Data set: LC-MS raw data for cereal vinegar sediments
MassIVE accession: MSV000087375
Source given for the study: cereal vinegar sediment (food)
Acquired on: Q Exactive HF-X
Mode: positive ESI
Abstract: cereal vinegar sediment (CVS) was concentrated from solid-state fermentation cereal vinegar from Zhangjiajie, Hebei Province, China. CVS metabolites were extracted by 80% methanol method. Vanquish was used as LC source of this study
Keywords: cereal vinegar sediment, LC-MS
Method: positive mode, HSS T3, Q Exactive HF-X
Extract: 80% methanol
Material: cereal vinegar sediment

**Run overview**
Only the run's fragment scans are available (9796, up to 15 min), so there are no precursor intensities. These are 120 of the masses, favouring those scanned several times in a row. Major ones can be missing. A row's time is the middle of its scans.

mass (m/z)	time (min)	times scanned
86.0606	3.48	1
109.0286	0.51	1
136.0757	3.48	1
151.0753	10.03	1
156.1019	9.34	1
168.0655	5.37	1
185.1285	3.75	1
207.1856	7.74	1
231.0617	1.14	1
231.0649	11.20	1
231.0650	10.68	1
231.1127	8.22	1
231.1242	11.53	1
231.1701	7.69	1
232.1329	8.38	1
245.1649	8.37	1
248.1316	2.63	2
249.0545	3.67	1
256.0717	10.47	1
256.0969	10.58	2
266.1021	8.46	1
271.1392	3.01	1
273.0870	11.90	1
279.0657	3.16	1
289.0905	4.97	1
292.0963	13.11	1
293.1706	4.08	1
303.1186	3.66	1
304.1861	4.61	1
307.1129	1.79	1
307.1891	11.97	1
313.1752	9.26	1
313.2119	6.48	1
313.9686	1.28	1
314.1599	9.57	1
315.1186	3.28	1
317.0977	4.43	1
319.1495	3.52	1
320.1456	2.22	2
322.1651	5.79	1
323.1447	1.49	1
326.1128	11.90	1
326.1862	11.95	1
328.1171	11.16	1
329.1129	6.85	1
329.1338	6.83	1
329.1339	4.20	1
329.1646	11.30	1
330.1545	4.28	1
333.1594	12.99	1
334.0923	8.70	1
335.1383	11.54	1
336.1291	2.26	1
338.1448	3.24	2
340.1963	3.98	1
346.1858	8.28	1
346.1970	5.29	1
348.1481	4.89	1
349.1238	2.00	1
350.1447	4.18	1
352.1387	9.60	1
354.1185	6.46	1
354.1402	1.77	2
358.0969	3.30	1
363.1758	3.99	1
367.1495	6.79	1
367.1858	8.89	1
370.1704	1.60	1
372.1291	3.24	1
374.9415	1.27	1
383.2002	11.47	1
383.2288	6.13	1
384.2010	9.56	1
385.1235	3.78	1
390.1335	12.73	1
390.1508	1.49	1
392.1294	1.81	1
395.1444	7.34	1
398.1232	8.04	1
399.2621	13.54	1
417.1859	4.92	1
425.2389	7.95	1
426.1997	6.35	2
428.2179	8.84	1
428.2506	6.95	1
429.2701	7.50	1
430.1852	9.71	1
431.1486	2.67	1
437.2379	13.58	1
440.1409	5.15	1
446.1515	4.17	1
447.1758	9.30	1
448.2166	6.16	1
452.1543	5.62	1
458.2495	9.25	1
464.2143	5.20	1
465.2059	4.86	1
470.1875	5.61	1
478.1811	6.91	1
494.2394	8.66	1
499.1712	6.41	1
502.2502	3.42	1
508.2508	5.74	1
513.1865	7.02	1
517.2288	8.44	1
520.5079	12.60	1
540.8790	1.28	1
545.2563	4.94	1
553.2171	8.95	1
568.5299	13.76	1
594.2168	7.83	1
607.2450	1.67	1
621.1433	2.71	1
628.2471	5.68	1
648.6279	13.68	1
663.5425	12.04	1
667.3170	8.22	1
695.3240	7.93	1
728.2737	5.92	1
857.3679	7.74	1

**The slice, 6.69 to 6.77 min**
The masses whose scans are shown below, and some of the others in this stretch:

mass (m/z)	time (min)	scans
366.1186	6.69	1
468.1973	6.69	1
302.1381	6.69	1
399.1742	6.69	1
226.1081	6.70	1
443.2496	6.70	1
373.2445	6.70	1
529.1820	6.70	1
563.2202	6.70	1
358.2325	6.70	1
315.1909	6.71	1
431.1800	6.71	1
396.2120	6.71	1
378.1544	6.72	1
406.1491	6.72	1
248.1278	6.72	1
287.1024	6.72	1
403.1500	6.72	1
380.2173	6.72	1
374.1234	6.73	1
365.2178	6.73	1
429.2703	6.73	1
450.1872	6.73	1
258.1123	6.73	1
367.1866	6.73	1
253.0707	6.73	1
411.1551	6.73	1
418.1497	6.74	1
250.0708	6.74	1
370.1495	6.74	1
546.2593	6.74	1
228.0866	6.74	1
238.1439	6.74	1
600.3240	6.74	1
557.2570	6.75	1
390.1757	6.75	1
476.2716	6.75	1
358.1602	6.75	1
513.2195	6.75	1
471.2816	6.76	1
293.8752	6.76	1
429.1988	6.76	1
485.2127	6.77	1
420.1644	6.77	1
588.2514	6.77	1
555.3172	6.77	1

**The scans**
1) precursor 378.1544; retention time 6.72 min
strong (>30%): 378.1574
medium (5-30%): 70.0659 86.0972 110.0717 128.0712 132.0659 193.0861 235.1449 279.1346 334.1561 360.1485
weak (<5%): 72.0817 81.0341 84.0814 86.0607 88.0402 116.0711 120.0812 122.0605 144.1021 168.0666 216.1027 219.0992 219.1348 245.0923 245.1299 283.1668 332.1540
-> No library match. No confident formula. Fragments with one fitting formula: 168.0666 C8H10NO3+, 132.0659 C5H10NO3+, 128.0712 C6H10NO2+, 122.0605 C7H8NO+, 120.0812 C8H10N+, 116.0711 C5H10NO2+, 110.0717 C5H8N3+, 88.0402 C3H6NO2+, 86.0972 C5H12N+, 86.0607 C4H8NO+, 84.0814 C5H10N+, 81.0341 C5H5O+, 72.0817 C4H10N+, 70.0659 C4H8N+. Often a marker: 110.0717 (histidine immonium), 86.0972 (leucine or isoleucine immonium), 70.0659 (proline immonium); isomers are possible.

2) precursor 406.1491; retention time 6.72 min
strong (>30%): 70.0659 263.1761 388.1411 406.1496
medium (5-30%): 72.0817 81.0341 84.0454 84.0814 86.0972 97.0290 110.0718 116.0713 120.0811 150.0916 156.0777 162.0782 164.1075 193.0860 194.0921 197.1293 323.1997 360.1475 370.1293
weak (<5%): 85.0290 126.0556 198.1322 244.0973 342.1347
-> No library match. No confident formula. Neutral losses: H2O to 388.1411, 2 H2O to 370.1293. Fragments with one fitting formula: 164.1075 C10H14NO+, 162.0782 C7H8N5+, 156.0777 C6H10N3O2+, 150.0916 C9H12NO+, 126.0556 C6H8NO2+, 120.0811 C8H10N+, 116.0713 C5H10NO2+, 110.0718 C5H8N3+, 97.0290 C5H5O2+, 86.0972 C5H12N+, 85.0290 C4H5O2+, 84.0814 C5H10N+, 84.0454 C4H6NO+, 81.0341 C5H5O+, 72.0817 C4H10N+, 70.0659 C4H8N+. Often a marker: 110.0718 (histidine immonium), 86.0972 (leucine or isoleucine immonium), 70.0659 (proline immonium); isomers are possible.

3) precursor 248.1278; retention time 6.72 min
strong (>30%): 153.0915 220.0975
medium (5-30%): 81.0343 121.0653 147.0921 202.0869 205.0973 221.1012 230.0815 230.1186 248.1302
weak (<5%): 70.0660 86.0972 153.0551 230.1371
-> Ion formula C14H18NO3+; adduct and structure open.
Peak assignments: 81.0343 = C5H5O+ | 86.0972 = C5H12N+ | 121.0653 = C8H9O+ | 153.0915 = C9H13O2+ (loss of C5H5NO) | 202.0869 = C12H12NO2+ (loss of C2H6O) | 220.0975 = C12H14NO3+ (loss of C2H4) | 230.1186 = C14H16NO2+ (loss of H2O) | 248.1302 = precursor

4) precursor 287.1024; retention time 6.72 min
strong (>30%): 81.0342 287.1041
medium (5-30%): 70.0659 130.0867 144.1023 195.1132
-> Best ion formula, uncertain: C15H15N2O4+.
Peak assignments: 70.0659 = C4H8N+ | 81.0342 = C5H5O+ | 287.1041 = precursor

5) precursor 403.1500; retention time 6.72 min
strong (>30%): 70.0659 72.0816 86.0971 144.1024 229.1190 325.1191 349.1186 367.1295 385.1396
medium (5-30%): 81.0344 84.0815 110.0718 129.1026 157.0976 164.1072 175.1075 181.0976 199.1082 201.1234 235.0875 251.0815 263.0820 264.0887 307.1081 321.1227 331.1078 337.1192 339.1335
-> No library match. Tentative formulas, best first: C20H23N2O7+ 0.89. Top candidate: [M+H]+ of C20H22N2O7. Under C20H23N2O7+: assigned product ions: 385.1396 C20H21N2O6+, 367.1295 C20H19N2O5+, 349.1186 C20H17N2O4+, 337.1192 C19H17N2O4+, 325.1191 C18H17N2O4+, 307.1081 C18H15N2O3+, 264.0887 C13H14NO5+, 235.0875 C15H11N2O+, 229.1190 C10H17N2O4+, 201.1234 C9H17N2O3+, 199.1082 C9H15N2O3+, 181.0976 C9H13N2O2+, 164.1072 C10H14NO+, 157.0976 C7H13N2O2+, 144.1024 C7H14NO2+, 129.1026 C6H13N2O+, 86.0971 C5H12N+, 84.0815 C5H10N+, 81.0344 C5H5O+, 72.0816 C4H10N+, 70.0659 C4H8N+. Neutral losses: 2 H2O to 367.1295.

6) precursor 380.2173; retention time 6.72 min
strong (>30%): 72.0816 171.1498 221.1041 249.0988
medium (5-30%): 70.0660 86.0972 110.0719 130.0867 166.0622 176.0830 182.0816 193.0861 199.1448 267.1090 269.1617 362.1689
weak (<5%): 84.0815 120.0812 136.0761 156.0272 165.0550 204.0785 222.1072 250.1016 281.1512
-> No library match. No confident formula. Fragments with one fitting formula: 171.1498 C9H19N2O+, 130.0867 C6H12NO2+, 110.0719 C5H8N3+, 86.0972 C5H12N+, 72.0816 C4H10N+, 70.0660 C4H8N+.

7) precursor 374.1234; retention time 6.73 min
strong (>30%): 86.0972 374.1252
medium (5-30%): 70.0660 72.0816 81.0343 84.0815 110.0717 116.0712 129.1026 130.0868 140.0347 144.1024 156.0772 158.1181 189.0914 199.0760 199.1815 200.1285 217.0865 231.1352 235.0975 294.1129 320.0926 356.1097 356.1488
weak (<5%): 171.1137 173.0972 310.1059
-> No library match. No confident formula. Fragments with one fitting formula: 171.1137 C8H15N2O2+, 158.1181 C8H16NO2+, 156.0772 C6H10N3O2+, 144.1024 C7H14NO2+, 140.0347 C6H6NO3+, 130.0868 C6H12NO2+, 129.1026 C6H13N2O+, 116.0712 C5H10NO2+, 110.0717 C5H8N3+, 86.0972 C5H12N+, 84.0815 C5H10N+, 81.0343 C5H5O+, 72.0816 C4H10N+, 70.0660 C4H8N+. Often a marker: 86.0972 (leucine or isoleucine immonium), 70.0660 (proline immonium); isomers are possible.

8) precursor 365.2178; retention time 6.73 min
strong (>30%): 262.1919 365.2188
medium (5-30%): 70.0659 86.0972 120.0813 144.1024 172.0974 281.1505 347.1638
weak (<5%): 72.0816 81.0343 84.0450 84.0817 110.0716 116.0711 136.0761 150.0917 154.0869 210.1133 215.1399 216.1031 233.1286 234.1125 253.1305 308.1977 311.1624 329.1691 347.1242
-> Best ion formula, uncertain: C18H29N4O4+.
Peak assignments: 70.0659 = C4H8N+ | 72.0816 = C4H10N+ | 81.0343 = C5H5O+ | 84.0450 = C4H6NO+ | 84.0817 = C5H10N+ | 86.0972 = C5H12N+ | 110.0716 = C5H8N3+ | 116.0711 = C5H10NO2+ | 120.0813 = C8H10N+ | 136.0761 = C8H10NO+ | 144.1024 = C7H14NO2+ | 150.0917 = C9H12NO+ | 154.0869 = C8H12NO2+ | 172.0974 = C8H14NO3+ | 210.1133 = C11H16NO3+ | 215.1399 = C10H19N2O3+ | 216.1031 = C13H14NO2+ | 233.1286 = C13H17N2O2+ | 253.1305 = C11H17N4O3+ | 262.1919 = C15H24N3O+ | 281.1505 = C14H21N2O4+ (loss of C4H8N2) | 308.1977 = C16H26N3O3+ (loss of C2H3NO) | 365.2188 = precursor

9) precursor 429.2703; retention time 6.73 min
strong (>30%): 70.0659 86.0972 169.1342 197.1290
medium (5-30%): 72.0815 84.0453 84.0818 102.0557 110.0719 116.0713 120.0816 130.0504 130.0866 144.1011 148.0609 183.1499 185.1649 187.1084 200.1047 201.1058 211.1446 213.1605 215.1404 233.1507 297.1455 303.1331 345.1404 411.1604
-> Ion formula C20H37N4O6+; adduct and structure open. Class: Polypeptides.
Peak assignments: 70.0659 = C4H8N+ | 72.0815 = C4H10N+ | 84.0453 = C4H6NO+ | 84.0818 = C5H10N+ | 86.0972 = C5H12N+ | 102.0557 = C4H8NO2+ | 110.0719 = C5H8N3+ | 116.0713 = C5H10NO2+ | 120.0816 = C8H10N+ | 130.0504 = C5H8NO3+ | 130.0866 = C6H12NO2+ | 148.0609 = C5H10NO4+ | 169.1342 = C9H17N2O+ | 183.1499 = C10H19N2O+ | 185.1649 = C10H21N2O+ | 187.1084 = C8H15N2O3+ | 197.1290 = C10H17N2O2+ | 200.1047 = C8H14N3O3+ | 211.1446 = C11H19N2O2+ | 213.1605 = C11H21N2O2+ | 215.1404 = C10H19N2O3+ | 233.1507 = C10H21N2O4+ | 297.1455 = C14H21N2O5+

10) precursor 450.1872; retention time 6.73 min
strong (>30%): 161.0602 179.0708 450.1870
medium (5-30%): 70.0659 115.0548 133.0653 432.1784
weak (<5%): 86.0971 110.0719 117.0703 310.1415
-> C21H28N3O8+; most likely C21H27N3O8 as [M+H]+. No structure assigned. A better scan would help confirm this.
Peak assignments: 70.0659 = C4H8N+ | 115.0548 = C9H7+ | 117.0703 = C9H9+ | 133.0653 = C9H9O+ | 161.0602 = C10H9O2+ | 179.0708 = C10H11O3+ | 310.1415 = C14H20N3O5+ | 432.1784 = C21H26N3O7+ (loss of H2O) | 450.1870 = precursor

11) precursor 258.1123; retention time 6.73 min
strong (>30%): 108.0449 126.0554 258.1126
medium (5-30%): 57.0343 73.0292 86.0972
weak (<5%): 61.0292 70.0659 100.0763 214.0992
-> Ion formula C15H16NO3+; adduct and structure open.
Peak assignments: 57.0343 = C3H5O+ | 73.0292 = C3H5O2+ | 108.0449 = C6H6NO+ | 126.0554 = C6H8NO2+ | 258.1126 = precursor

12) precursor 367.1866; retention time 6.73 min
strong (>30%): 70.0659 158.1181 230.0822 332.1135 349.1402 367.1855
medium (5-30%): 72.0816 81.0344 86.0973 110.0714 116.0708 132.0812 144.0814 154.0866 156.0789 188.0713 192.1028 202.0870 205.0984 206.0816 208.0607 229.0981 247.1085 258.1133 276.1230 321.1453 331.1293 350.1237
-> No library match. No confident formula. Neutral losses: C2H6O to 321.1453. Fragments with one fitting formula: 158.1181 C8H16NO2+, 154.0866 C8H12NO2+, 144.0814 C10H10N+, 132.0812 C9H10N+, 116.0708 C5H10NO2+, 110.0714 C5H8N3+, 86.0973 C5H12N+, 81.0344 C5H5O+, 72.0816 C4H10N+, 70.0659 C4H8N+. Often a marker: 110.0714 (histidine immonium), 70.0659 (proline immonium); isomers are possible.

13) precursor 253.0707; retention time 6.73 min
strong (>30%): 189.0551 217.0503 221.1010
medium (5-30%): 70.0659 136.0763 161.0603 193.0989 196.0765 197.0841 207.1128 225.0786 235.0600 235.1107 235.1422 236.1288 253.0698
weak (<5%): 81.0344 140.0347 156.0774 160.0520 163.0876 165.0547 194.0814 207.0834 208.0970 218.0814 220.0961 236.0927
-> Best ion formula, uncertain: C12H13O6+. This ion alone may not settle the call.
Peak assignments: 161.0603 = C10H9O2+ (loss of C2H4O4) | 165.0547 = C9H9O3+ (loss of C3H4O3) | 189.0551 = C11H9O3+ (loss of CH2O2 + H2O) | 217.0503 = C12H9O4+ (loss of 2 H2O) | 253.0698 = precursor

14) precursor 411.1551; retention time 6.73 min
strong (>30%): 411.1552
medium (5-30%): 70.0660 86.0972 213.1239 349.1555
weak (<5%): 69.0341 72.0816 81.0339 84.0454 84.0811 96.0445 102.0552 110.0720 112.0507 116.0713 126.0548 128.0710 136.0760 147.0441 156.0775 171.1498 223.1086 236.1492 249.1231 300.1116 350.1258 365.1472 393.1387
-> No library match. No confident formula. Fragments with one fitting formula: 171.1498 C9H19N2O+, 156.0775 C6H10N3O2+, 136.0760 C8H10NO+, 128.0710 C6H10NO2+, 116.0713 C5H10NO2+, 112.0507 C4H6N3O+, 110.0720 C5H8N3+, 102.0552 C4H8NO2+, 96.0445 C5H6NO+, 86.0972 C5H12N+, 84.0811 C5H10N+, 81.0339 C5H5O+, 72.0816 C4H10N+, 70.0660 C4H8N+, 69.0341 C4H5O+. Often a marker: 110.0720 (histidine immonium), 86.0972 (leucine or isoleucine immonium), 70.0660 (proline immonium); isomers are possible.

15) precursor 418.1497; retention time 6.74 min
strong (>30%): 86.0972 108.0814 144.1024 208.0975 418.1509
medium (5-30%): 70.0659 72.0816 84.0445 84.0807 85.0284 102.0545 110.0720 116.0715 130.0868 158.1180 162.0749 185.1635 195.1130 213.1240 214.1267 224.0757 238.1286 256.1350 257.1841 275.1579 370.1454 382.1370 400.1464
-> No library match. No confident formula. Fragments with one fitting formula: 158.1180 C8H16NO2+, 144.1024 C7H14NO2+, 130.0868 C6H12NO2+, 116.0715 C5H10NO2+, 110.0720 C5H8N3+, 108.0814 C7H10N+, 86.0972 C5H12N+, 85.0284 C4H5O2+, 84.0807 C5H10N+, 84.0445 C4H6NO+, 72.0816 C4H10N+, 70.0659 C4H8N+. Often a marker: 86.0972 (leucine or isoleucine immonium), 70.0659 (proline immonium); isomers are possible.

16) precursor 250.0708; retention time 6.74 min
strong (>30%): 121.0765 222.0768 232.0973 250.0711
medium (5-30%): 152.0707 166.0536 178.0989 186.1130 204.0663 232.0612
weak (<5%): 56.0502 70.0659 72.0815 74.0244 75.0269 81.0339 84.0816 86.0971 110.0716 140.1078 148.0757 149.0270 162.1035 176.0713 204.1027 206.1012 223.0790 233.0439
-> Best ion formula, uncertain: C12H12NO5+. This ion alone may not settle the call.

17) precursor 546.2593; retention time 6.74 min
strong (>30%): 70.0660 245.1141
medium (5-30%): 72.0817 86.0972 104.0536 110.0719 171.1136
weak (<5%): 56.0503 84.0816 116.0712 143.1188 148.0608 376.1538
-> C23H40N5O8S+; most likely C23H39N5O8S as [M+H]+. No structure assigned.
Peak assignments: 70.0660 = C4H8N+ | 72.0817 = C4H10N+ | 86.0972 = C5H12N+ | 104.0536 = C4H10NS+ | 110.0719 = C5H8N3+ | 143.1188 = C7H15N2O+ | 171.1136 = C8H15N2O2+ | 245.1141 = C10H17N2O5+

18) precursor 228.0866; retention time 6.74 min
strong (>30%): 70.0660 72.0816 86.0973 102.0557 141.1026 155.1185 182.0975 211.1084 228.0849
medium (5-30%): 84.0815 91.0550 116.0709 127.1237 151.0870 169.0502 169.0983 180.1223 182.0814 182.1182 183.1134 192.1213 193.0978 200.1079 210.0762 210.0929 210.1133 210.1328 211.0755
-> Best ion formula, uncertain: C10H14NO5+. A better scan would help confirm this.

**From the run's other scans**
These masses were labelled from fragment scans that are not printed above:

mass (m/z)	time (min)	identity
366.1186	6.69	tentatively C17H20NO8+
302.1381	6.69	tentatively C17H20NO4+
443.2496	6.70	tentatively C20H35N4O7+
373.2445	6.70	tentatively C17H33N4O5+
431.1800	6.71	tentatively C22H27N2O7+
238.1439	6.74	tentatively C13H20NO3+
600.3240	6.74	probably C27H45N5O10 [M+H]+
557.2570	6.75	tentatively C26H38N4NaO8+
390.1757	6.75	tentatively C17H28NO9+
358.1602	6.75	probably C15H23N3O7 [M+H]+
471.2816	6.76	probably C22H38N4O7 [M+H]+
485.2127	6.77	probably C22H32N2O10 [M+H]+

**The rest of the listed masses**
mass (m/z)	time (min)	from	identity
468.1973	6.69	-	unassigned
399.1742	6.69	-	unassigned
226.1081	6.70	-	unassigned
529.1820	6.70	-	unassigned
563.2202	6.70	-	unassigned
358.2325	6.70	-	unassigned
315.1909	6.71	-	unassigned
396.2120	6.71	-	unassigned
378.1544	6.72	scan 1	unassigned
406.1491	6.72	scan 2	unassigned
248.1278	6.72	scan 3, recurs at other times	C14H18NO3+ (perhaps background, or a peak's tail)
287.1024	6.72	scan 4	tentatively C15H15N2O4+
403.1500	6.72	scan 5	unassigned
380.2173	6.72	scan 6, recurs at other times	unassigned (perhaps background, or a peak's tail)
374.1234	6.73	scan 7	unassigned
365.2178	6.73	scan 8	tentatively C18H29N4O4+
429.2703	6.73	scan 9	C20H37N4O6+
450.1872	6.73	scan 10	probably C21H27N3O8 [M+H]+
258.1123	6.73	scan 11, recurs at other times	C15H16NO3+ (perhaps background, or a peak's tail)
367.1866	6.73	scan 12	unassigned
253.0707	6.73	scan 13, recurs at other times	tentatively C12H13O6+ (perhaps background, or a peak's tail)
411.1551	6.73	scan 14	unassigned
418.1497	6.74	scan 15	unassigned
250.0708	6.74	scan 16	tentatively C12H12NO5+
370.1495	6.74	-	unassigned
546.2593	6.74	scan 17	probably C23H39N5O8S [M+H]+
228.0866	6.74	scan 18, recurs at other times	tentatively C10H14NO5+ (perhaps background, or a peak's tail)
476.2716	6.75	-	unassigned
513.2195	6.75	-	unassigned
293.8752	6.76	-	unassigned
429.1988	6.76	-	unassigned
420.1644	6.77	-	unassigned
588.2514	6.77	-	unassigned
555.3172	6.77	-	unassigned